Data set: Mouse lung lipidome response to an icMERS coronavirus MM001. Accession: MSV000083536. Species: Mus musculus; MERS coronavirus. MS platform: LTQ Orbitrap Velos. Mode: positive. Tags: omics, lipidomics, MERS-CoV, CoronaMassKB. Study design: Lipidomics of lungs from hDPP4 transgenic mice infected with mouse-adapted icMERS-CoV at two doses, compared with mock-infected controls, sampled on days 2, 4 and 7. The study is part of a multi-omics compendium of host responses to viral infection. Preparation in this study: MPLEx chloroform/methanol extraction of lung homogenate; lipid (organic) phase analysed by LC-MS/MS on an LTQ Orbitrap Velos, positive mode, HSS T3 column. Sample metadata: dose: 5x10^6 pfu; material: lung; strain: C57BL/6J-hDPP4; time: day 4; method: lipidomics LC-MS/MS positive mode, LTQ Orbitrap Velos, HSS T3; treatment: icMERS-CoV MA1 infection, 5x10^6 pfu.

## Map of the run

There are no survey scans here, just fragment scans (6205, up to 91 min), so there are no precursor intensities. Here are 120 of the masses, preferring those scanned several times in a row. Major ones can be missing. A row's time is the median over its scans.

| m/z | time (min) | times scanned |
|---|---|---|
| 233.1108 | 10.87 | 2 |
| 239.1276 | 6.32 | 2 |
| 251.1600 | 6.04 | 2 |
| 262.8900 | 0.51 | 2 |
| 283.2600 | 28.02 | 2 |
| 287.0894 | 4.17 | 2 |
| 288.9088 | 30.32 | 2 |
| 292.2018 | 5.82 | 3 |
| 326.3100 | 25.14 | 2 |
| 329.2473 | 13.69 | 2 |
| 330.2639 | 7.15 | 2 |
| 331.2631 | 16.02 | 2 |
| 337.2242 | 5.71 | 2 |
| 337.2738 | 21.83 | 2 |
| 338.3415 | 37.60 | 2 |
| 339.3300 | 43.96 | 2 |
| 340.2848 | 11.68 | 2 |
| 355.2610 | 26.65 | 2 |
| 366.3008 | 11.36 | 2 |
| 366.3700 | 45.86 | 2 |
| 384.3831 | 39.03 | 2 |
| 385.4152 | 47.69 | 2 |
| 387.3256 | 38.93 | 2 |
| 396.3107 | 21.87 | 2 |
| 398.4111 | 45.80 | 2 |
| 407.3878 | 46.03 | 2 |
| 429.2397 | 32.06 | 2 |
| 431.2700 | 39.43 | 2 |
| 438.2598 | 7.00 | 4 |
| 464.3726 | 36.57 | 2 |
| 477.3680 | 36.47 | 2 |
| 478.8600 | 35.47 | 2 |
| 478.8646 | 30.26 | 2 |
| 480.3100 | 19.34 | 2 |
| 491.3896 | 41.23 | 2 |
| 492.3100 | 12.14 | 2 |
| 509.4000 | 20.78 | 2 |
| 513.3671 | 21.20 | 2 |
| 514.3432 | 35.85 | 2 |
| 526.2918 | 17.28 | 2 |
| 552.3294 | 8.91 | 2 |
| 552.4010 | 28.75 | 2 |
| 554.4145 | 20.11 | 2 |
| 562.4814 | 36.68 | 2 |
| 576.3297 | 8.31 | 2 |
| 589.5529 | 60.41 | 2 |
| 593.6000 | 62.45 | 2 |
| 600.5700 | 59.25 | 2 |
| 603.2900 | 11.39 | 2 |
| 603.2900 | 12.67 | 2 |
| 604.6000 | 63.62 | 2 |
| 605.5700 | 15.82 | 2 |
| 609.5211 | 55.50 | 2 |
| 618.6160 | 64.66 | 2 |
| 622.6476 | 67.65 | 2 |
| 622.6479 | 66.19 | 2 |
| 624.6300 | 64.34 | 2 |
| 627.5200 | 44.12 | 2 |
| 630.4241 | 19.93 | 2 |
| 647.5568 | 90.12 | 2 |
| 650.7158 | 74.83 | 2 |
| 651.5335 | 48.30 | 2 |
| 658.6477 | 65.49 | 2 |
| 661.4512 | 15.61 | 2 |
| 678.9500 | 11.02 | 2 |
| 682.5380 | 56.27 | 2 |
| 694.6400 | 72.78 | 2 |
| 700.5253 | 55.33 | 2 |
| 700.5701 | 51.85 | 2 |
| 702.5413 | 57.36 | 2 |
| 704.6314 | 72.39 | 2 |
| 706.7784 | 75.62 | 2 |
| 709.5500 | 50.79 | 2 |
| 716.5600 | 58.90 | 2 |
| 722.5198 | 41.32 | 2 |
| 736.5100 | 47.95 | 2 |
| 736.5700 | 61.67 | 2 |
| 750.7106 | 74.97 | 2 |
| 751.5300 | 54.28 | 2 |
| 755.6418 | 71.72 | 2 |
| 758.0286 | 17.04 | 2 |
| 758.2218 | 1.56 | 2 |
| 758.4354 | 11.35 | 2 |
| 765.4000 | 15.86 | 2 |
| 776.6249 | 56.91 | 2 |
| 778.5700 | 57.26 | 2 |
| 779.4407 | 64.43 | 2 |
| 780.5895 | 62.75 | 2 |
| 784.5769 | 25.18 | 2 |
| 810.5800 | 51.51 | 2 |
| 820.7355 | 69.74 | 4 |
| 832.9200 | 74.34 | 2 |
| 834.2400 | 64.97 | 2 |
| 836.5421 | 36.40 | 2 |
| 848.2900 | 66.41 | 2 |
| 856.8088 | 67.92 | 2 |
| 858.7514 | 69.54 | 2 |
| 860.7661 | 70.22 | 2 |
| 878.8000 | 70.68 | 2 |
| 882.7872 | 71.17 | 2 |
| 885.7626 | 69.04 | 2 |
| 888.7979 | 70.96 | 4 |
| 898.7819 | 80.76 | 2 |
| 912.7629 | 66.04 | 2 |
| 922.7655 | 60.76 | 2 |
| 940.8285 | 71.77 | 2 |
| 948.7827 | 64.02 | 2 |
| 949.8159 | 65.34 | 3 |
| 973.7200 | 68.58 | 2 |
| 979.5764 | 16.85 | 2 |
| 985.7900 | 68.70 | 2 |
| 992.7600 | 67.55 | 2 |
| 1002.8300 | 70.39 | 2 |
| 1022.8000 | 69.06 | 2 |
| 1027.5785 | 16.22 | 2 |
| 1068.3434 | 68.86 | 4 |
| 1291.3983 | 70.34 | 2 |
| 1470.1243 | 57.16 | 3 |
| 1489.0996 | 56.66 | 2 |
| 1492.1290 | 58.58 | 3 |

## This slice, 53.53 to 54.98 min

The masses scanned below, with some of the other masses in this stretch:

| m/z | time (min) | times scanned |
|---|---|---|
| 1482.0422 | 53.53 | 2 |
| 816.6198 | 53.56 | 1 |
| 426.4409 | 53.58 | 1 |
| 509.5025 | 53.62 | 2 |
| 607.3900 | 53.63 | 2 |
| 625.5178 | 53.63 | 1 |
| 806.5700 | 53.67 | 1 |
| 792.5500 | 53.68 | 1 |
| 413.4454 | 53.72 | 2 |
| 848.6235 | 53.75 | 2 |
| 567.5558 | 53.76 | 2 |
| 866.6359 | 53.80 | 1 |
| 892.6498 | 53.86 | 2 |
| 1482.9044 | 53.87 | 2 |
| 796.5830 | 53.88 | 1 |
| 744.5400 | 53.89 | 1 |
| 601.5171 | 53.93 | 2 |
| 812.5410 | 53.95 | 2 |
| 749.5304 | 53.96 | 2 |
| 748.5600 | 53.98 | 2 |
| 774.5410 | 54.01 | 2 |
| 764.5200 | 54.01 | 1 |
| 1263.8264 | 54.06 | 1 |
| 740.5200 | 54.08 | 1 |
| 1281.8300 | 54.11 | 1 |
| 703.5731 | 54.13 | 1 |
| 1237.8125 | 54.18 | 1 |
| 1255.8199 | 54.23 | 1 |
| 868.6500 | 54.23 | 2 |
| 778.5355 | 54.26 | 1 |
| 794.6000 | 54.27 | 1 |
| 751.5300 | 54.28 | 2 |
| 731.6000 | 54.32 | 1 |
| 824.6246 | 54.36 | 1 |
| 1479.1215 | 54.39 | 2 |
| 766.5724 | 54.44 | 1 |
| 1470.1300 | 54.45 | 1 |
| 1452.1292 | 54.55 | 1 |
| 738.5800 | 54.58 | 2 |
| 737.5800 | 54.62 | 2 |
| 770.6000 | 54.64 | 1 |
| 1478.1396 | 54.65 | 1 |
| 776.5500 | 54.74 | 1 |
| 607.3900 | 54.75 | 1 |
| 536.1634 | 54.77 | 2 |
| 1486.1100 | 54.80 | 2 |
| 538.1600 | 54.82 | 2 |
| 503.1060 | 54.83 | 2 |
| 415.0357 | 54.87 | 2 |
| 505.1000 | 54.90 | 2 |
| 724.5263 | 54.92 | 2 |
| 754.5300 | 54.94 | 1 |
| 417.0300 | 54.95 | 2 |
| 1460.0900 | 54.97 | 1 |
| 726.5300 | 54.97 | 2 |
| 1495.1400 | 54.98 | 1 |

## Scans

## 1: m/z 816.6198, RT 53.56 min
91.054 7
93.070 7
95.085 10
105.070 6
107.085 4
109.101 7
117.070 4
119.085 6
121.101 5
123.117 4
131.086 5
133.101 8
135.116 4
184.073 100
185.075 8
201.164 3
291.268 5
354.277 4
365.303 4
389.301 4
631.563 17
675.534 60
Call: Fragments with one fitting formula: 133.101 C10H13+, 131.086 C10H11+, 121.101 C9H13+, 119.085 C9H11+, 109.101 C8H13+, 105.070 C8H9+, 95.085 C7H11+, 93.070 C7H9+, 91.054 C7H7+. No confident formula. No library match.

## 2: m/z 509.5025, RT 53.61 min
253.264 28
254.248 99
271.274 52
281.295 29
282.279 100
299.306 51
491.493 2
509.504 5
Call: [M+H]+ of C32H64N2O2; probably N-[2-(tetradecanoylamino)ethyl]hexadecanamide, CCCCCCCCCCCCCCCC(=O)NCCNC(=O)CCCCCCCCCCCCC or a near isomer. Confidence 0.79. Class: Fatty Acyls.
Peak assignments:
253.264 = C16H33N2+
254.248 = C16H32NO+
271.274 = C16H35N2O+
281.295 = C18H37N2+
282.279 = C18H36NO+
299.306 = C18H39N2O+
509.504 = C32H65N2O2+ precursor

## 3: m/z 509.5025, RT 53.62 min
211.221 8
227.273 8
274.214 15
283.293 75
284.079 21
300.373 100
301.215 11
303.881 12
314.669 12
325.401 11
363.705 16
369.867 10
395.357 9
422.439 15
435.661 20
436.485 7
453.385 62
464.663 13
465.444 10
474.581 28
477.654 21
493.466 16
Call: Composition C32H65N2O2+; not identified further. This scan alone may not settle the call.

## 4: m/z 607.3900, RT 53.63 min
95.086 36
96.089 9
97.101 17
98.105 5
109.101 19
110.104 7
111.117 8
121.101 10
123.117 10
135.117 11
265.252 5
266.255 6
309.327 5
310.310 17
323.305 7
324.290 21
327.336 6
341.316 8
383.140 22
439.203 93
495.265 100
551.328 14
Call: C38H56O4P+; most likely C38H55O4P as [M+H]+. No structure assigned. Confidence 0.89.
Peak assignments:
95.086 = C7H11+
97.101 = C7H13+
109.101 = C8H13+
111.117 = C8H15+
121.101 = C9H13+
123.117 = C9H15+
135.117 = C10H15+
265.252 = C18H33O+
383.140 = C22H24O4P+
439.203 = C26H32O4P+
495.265 = C30H40O4P+
551.328 = C34H48O4P+
Candidates for C38H55O4P [M+H]+, with the chance of each:
CC(C)(C)c1ccc(OP(=O)(Oc2ccc(C(C)(C)C)cc2C(C)(C)C)Oc2ccc(C(C)(C)C)cc2C(C)(C)C)cc1 (in silico) (0.15)
(2-tert-butylphenyl) bis(2,4-ditert-butylphenyl) phosphate, CC(C)(C)c1ccc(OP(=O)(Oc2ccccc2C(C)(C)C)Oc2ccc(C(C)(C)C)cc2C(C)(C)C)c(C(C)(C)C)c1 (0.04)
not listed (0.81)

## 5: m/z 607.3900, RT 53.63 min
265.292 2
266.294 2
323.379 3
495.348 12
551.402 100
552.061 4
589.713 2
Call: C38H56O4P+; most likely C38H55O4P as [M+H]+. No structure assigned. This scan alone may not settle the call. Confidence 0.84.
Candidates for C38H55O4P [M+H]+, with the chance of each:
CC(C)(C)c1ccc(OP(=O)(Oc2ccc(C(C)(C)C)cc2C(C)(C)C)Oc2ccc(C(C)(C)C)cc2C(C)(C)C)cc1 (in silico) (0.12)
(2-tert-butylphenyl) bis(2,4-ditert-butylphenyl) phosphate, CC(C)(C)c1ccc(OP(=O)(Oc2ccccc2C(C)(C)C)Oc2ccc(C(C)(C)C)cc2C(C)(C)C)c(C(C)(C)C)c1 (0.03)
not listed (0.85)

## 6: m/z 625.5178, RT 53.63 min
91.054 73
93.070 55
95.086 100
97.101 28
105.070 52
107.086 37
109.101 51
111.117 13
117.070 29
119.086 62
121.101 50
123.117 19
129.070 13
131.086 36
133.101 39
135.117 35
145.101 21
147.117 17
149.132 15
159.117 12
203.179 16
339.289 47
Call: C41H69O4+; most likely C41H70O5 as [M+H-H2O]+. No structure assigned. Confidence 0.98. Class: Glycerolipids.
Peak assignments:
91.054 = C7H7+
93.070 = C7H9+
95.086 = C7H11+
97.101 = C7H13+
105.070 = C8H9+
107.086 = C8H11+
109.101 = C8H13+
111.117 = C8H15+
117.070 = C9H9+
119.086 = C9H11+
121.101 = C9H13+
123.117 = C9H15+
129.070 = C10H9+
131.086 = C10H11+
133.101 = C10H13+
135.117 = C10H15+
145.101 = C11H13+
147.117 = C11H15+
149.132 = C11H17+
159.117 = C12H15+
203.179 = C15H23+
339.289 = C21H39O3+

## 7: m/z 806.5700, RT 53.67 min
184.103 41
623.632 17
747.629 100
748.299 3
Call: Ion formula probably C46H81NO8P+. This scan alone may not settle the call. Much of the strong signal is not assigned to this ion.

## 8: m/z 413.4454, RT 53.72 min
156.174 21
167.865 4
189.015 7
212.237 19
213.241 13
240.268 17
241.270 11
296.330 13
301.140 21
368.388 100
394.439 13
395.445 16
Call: Precursor loses C2H7N to 368.388. Candidate ion formulas, none certain: C26H57N2O+ 0.53. The first would be C26H56N2O as [M+H]+. Assuming C26H57N2O+: peaks explained: 368.388 C24H50NO+, 296.330 C20H42N+, 240.268 C16H34N+, 212.237 C14H30N+, 156.174 C10H22N+. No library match.

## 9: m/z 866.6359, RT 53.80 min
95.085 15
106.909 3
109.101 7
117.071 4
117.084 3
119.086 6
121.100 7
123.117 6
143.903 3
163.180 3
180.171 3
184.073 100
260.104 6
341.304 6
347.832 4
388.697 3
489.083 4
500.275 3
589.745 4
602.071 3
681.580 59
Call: Fragments with one fitting formula: 123.117 C9H15+, 119.086 C9H11+, 109.101 C8H13+, 95.085 C7H11+. No confident formula. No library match.

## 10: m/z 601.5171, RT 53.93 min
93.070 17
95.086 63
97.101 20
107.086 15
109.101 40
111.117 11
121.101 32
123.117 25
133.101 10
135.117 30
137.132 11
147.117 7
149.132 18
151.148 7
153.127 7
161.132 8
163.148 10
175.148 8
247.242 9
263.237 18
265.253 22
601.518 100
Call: C39H69O4+; most likely C39H70O5 as [M+H-H2O]+. No structure assigned. Confidence 0.84.
Peak assignments:
93.070 = C7H9+
95.086 = C7H11+
97.101 = C7H13+
107.086 = C8H11+
109.101 = C8H13+
111.117 = C8H15+
121.101 = C9H13+
123.117 = C9H15+
133.101 = C10H13+
135.117 = C10H15+
137.132 = C10H17+
147.117 = C11H15+
149.132 = C11H17+
151.148 = C11H19+
153.127 = C10H17O+
161.132 = C12H17+
163.148 = C12H19+
175.148 = C13H19+
247.242 = C18H31+
263.237 = C18H31O+
265.253 = C18H33O+
601.518 = C39H69O4+ precursor

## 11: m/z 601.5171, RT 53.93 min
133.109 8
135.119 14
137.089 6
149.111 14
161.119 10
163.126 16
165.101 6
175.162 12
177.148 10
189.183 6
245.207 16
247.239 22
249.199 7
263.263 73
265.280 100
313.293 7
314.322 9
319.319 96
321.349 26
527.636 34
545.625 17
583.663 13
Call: Ion formula probably C39H69O4+. This scan alone may not settle the call.

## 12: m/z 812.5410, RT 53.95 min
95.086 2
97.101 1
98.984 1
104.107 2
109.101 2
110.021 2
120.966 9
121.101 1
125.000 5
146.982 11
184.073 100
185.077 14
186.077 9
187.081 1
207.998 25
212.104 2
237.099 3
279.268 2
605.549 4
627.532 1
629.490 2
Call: Lipid PS 38:4 (C44H78NO10P, [M+H]+); chains and positions are not fixed. Confidence 0.92.
Peak assignments:
125.000 = C2H6O4P+
184.073 = C5H15NO4P+
605.549 = C39H73O4+

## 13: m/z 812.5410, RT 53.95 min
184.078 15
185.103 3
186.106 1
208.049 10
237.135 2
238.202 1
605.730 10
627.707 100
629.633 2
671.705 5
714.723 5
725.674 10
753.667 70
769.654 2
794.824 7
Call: Ion formula probably C44H79NO10P+. Much of the strong signal is not assigned to this ion.

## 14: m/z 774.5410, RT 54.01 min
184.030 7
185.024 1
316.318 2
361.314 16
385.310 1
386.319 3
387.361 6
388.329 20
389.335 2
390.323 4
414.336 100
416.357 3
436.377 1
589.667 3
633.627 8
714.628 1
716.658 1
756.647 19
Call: Composition C45H77NO7P+; not identified further. Confidence 0.95. Class: Glycerophospholipids. This scan alone may not settle the call.
Peak assignments:
387.361 = C27H47O+
414.336 = C27H44NO2+

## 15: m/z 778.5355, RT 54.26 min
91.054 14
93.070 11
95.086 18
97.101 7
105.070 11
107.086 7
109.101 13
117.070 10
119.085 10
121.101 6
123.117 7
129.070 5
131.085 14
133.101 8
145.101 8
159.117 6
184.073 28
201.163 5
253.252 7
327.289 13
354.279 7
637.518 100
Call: Composition C44H77NO8P+; not identified further. Confidence 1.00. Class: Glycerophospholipids.
Peak assignments:
91.054 = C7H7+
93.070 = C7H9+
95.086 = C7H11+
97.101 = C7H13+
105.070 = C8H9+
107.086 = C8H11+
109.101 = C8H13+
117.070 = C9H9+
119.085 = C9H11+
121.101 = C9H13+
123.117 = C9H15+
129.070 = C10H9+
131.085 = C10H11+
133.101 = C10H13+
145.101 = C11H13+
159.117 = C12H15+
184.073 = C5H15NO4P+
201.163 = C15H21+
253.252 = C17H33O+
327.289 = C20H39O3+
637.518 = C42H69O4+

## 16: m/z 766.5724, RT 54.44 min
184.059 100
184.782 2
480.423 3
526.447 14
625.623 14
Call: Ion formula probably C44H81NO7P+. This scan alone may not settle the call.

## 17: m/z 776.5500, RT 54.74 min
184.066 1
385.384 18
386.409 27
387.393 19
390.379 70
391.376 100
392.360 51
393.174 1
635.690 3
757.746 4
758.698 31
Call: Ion formula probably C45H77NO7P+. The selected precursor is its M+2 isotope peak.

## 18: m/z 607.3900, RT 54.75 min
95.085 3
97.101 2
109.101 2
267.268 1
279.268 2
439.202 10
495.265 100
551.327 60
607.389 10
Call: C38H56O4P+; most likely C38H55O4P as [M+H]+. No structure assigned. Confidence 0.85.
Peak assignments:
439.202 = C26H32O4P+
495.265 = C30H40O4P+
551.327 = C34H48O4P+
607.389 = C38H56O4P+ precursor
Candidates for C38H55O4P [M+H]+, with the chance of each:
CC(C)(C)c1ccc(OP(=O)(Oc2ccc(C(C)(C)C)cc2C(C)(C)C)Oc2ccc(C(C)(C)C)cc2C(C)(C)C)cc1 (in silico) (0.16)
(2-tert-butylphenyl) bis(2,4-ditert-butylphenyl) phosphate, CC(C)(C)c1ccc(OP(=O)(Oc2ccccc2C(C)(C)C)Oc2ccc(C(C)(C)C)cc2C(C)(C)C)c(C(C)(C)C)c1 (0.04)
not listed (0.80)

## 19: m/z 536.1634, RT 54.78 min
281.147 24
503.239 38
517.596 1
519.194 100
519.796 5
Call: Reads as siloxane background ion. This scan alone may not settle the call. Confidence 0.93.

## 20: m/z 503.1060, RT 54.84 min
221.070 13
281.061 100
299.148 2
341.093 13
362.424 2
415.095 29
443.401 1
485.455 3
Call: Reads as siloxane background ion. This scan alone may not settle the call. Confidence 0.93.

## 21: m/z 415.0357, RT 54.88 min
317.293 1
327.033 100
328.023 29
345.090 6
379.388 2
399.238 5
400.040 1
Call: Reads as inorganic or metal-containing ion. This scan alone may not settle the call. Confidence 0.78.

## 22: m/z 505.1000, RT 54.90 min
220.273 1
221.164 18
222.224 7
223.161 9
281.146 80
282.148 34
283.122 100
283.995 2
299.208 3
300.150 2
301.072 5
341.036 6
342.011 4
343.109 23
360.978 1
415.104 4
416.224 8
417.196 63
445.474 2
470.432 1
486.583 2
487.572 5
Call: Reads as siloxane background ion. This scan alone may not settle the call. Confidence 0.93.

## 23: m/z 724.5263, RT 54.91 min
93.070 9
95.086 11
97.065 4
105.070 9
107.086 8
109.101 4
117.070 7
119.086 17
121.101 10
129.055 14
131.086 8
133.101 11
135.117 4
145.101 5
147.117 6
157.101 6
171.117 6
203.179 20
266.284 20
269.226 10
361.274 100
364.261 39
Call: Composition C41H75NO7P+; not identified further. Confidence 1.00.
Peak assignments:
93.070 = C7H9+
95.086 = C7H11+
97.065 = C6H9O+
105.070 = C8H9+
107.086 = C8H11+
109.101 = C8H13+
117.070 = C9H9+
119.086 = C9H11+
121.101 = C9H13+
129.055 = C6H9O3+
131.086 = C10H11+
133.101 = C10H13+
135.117 = C10H15+
145.101 = C11H13+
147.117 = C11H15+
157.101 = C12H13+
171.117 = C13H15+
203.179 = C15H23+
266.284 = C18H36N+
269.226 = C20H29+
361.274 = C23H37O3+

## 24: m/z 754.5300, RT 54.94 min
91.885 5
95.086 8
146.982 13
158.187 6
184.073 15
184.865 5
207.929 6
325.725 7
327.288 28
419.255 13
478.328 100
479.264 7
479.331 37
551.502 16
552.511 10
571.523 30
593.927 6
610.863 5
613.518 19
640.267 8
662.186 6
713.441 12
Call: Fragments with one fitting formula: 95.086 C7H11+. Candidate ion formulas, none certain: C40H78NNaO8P+ 0.10. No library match.

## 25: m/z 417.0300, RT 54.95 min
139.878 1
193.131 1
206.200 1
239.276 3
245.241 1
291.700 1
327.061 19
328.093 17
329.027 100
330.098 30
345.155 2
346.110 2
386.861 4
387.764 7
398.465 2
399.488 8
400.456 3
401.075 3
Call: Reads as inorganic or metal-containing ion. This scan alone may not settle the call. Confidence 0.77.

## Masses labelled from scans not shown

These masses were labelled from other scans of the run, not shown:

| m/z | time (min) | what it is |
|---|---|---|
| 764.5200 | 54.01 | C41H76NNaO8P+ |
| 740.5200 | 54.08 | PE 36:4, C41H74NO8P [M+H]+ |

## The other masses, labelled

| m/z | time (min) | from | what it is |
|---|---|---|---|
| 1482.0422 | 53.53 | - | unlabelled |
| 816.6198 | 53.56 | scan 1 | unlabelled |
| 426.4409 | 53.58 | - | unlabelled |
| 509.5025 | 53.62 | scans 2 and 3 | likely N-[2-(tetradecanoylamino)ethyl]hexadecanamide or an isomer, C32H64N2O2 [M+H]+, usually a lab contaminant |
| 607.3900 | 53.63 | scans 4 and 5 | probably C38H55O4P [M+H]+ |
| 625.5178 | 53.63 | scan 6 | probably C41H70O5 [M+H-H2O]+ |
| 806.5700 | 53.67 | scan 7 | tentatively C46H81NO8P+ (the spectrum may be mixed) |
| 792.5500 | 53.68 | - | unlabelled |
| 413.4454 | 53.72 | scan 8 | unlabelled |
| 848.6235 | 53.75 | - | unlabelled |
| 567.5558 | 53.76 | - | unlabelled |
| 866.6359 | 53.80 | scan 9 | unlabelled |
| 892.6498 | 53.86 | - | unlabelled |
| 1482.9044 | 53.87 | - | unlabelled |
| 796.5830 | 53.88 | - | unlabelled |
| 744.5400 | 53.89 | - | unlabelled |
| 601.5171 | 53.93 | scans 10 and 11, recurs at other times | probably C39H70O5 [M+H-H2O]+ (perhaps background, or a peak's tail) |
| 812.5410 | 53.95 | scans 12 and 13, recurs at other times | PS 38:4, C44H78NO10P [M+H]+ (perhaps background, or a peak's tail) |
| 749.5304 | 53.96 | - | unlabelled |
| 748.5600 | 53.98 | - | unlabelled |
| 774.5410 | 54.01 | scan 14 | probably C45H77NO7P+ |
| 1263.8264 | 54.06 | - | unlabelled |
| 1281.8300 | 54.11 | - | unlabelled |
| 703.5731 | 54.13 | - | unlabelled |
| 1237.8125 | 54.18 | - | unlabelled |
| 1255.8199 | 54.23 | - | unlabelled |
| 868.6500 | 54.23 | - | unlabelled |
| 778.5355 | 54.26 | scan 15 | C44H77NO8P+ |
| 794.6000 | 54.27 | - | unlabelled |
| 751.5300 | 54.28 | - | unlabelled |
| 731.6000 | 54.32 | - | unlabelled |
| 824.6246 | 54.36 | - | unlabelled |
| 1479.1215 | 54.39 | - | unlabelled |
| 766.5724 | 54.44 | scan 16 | tentatively C44H81NO7P+ |
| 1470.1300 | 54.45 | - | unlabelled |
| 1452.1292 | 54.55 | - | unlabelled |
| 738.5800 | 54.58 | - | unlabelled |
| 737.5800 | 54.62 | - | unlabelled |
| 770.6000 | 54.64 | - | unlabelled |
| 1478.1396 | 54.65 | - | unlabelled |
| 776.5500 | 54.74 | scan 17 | perhaps an isotope peak of C45H77NO7P+ |
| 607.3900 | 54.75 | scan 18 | probably C38H55O4P [M+H]+ |
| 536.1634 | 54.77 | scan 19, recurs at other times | probably a siloxane background ion (perhaps background, or a peak's tail) |
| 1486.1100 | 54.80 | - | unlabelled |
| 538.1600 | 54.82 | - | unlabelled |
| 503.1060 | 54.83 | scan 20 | probably a siloxane background ion |
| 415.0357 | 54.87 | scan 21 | probably an inorganic or metal-containing ion |
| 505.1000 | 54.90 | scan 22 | probably a siloxane background ion |
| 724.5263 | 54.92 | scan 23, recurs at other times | C41H75NO7P+ (perhaps background, or a peak's tail) |
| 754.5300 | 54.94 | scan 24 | unlabelled |
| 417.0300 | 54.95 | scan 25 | probably an inorganic or metal-containing ion |
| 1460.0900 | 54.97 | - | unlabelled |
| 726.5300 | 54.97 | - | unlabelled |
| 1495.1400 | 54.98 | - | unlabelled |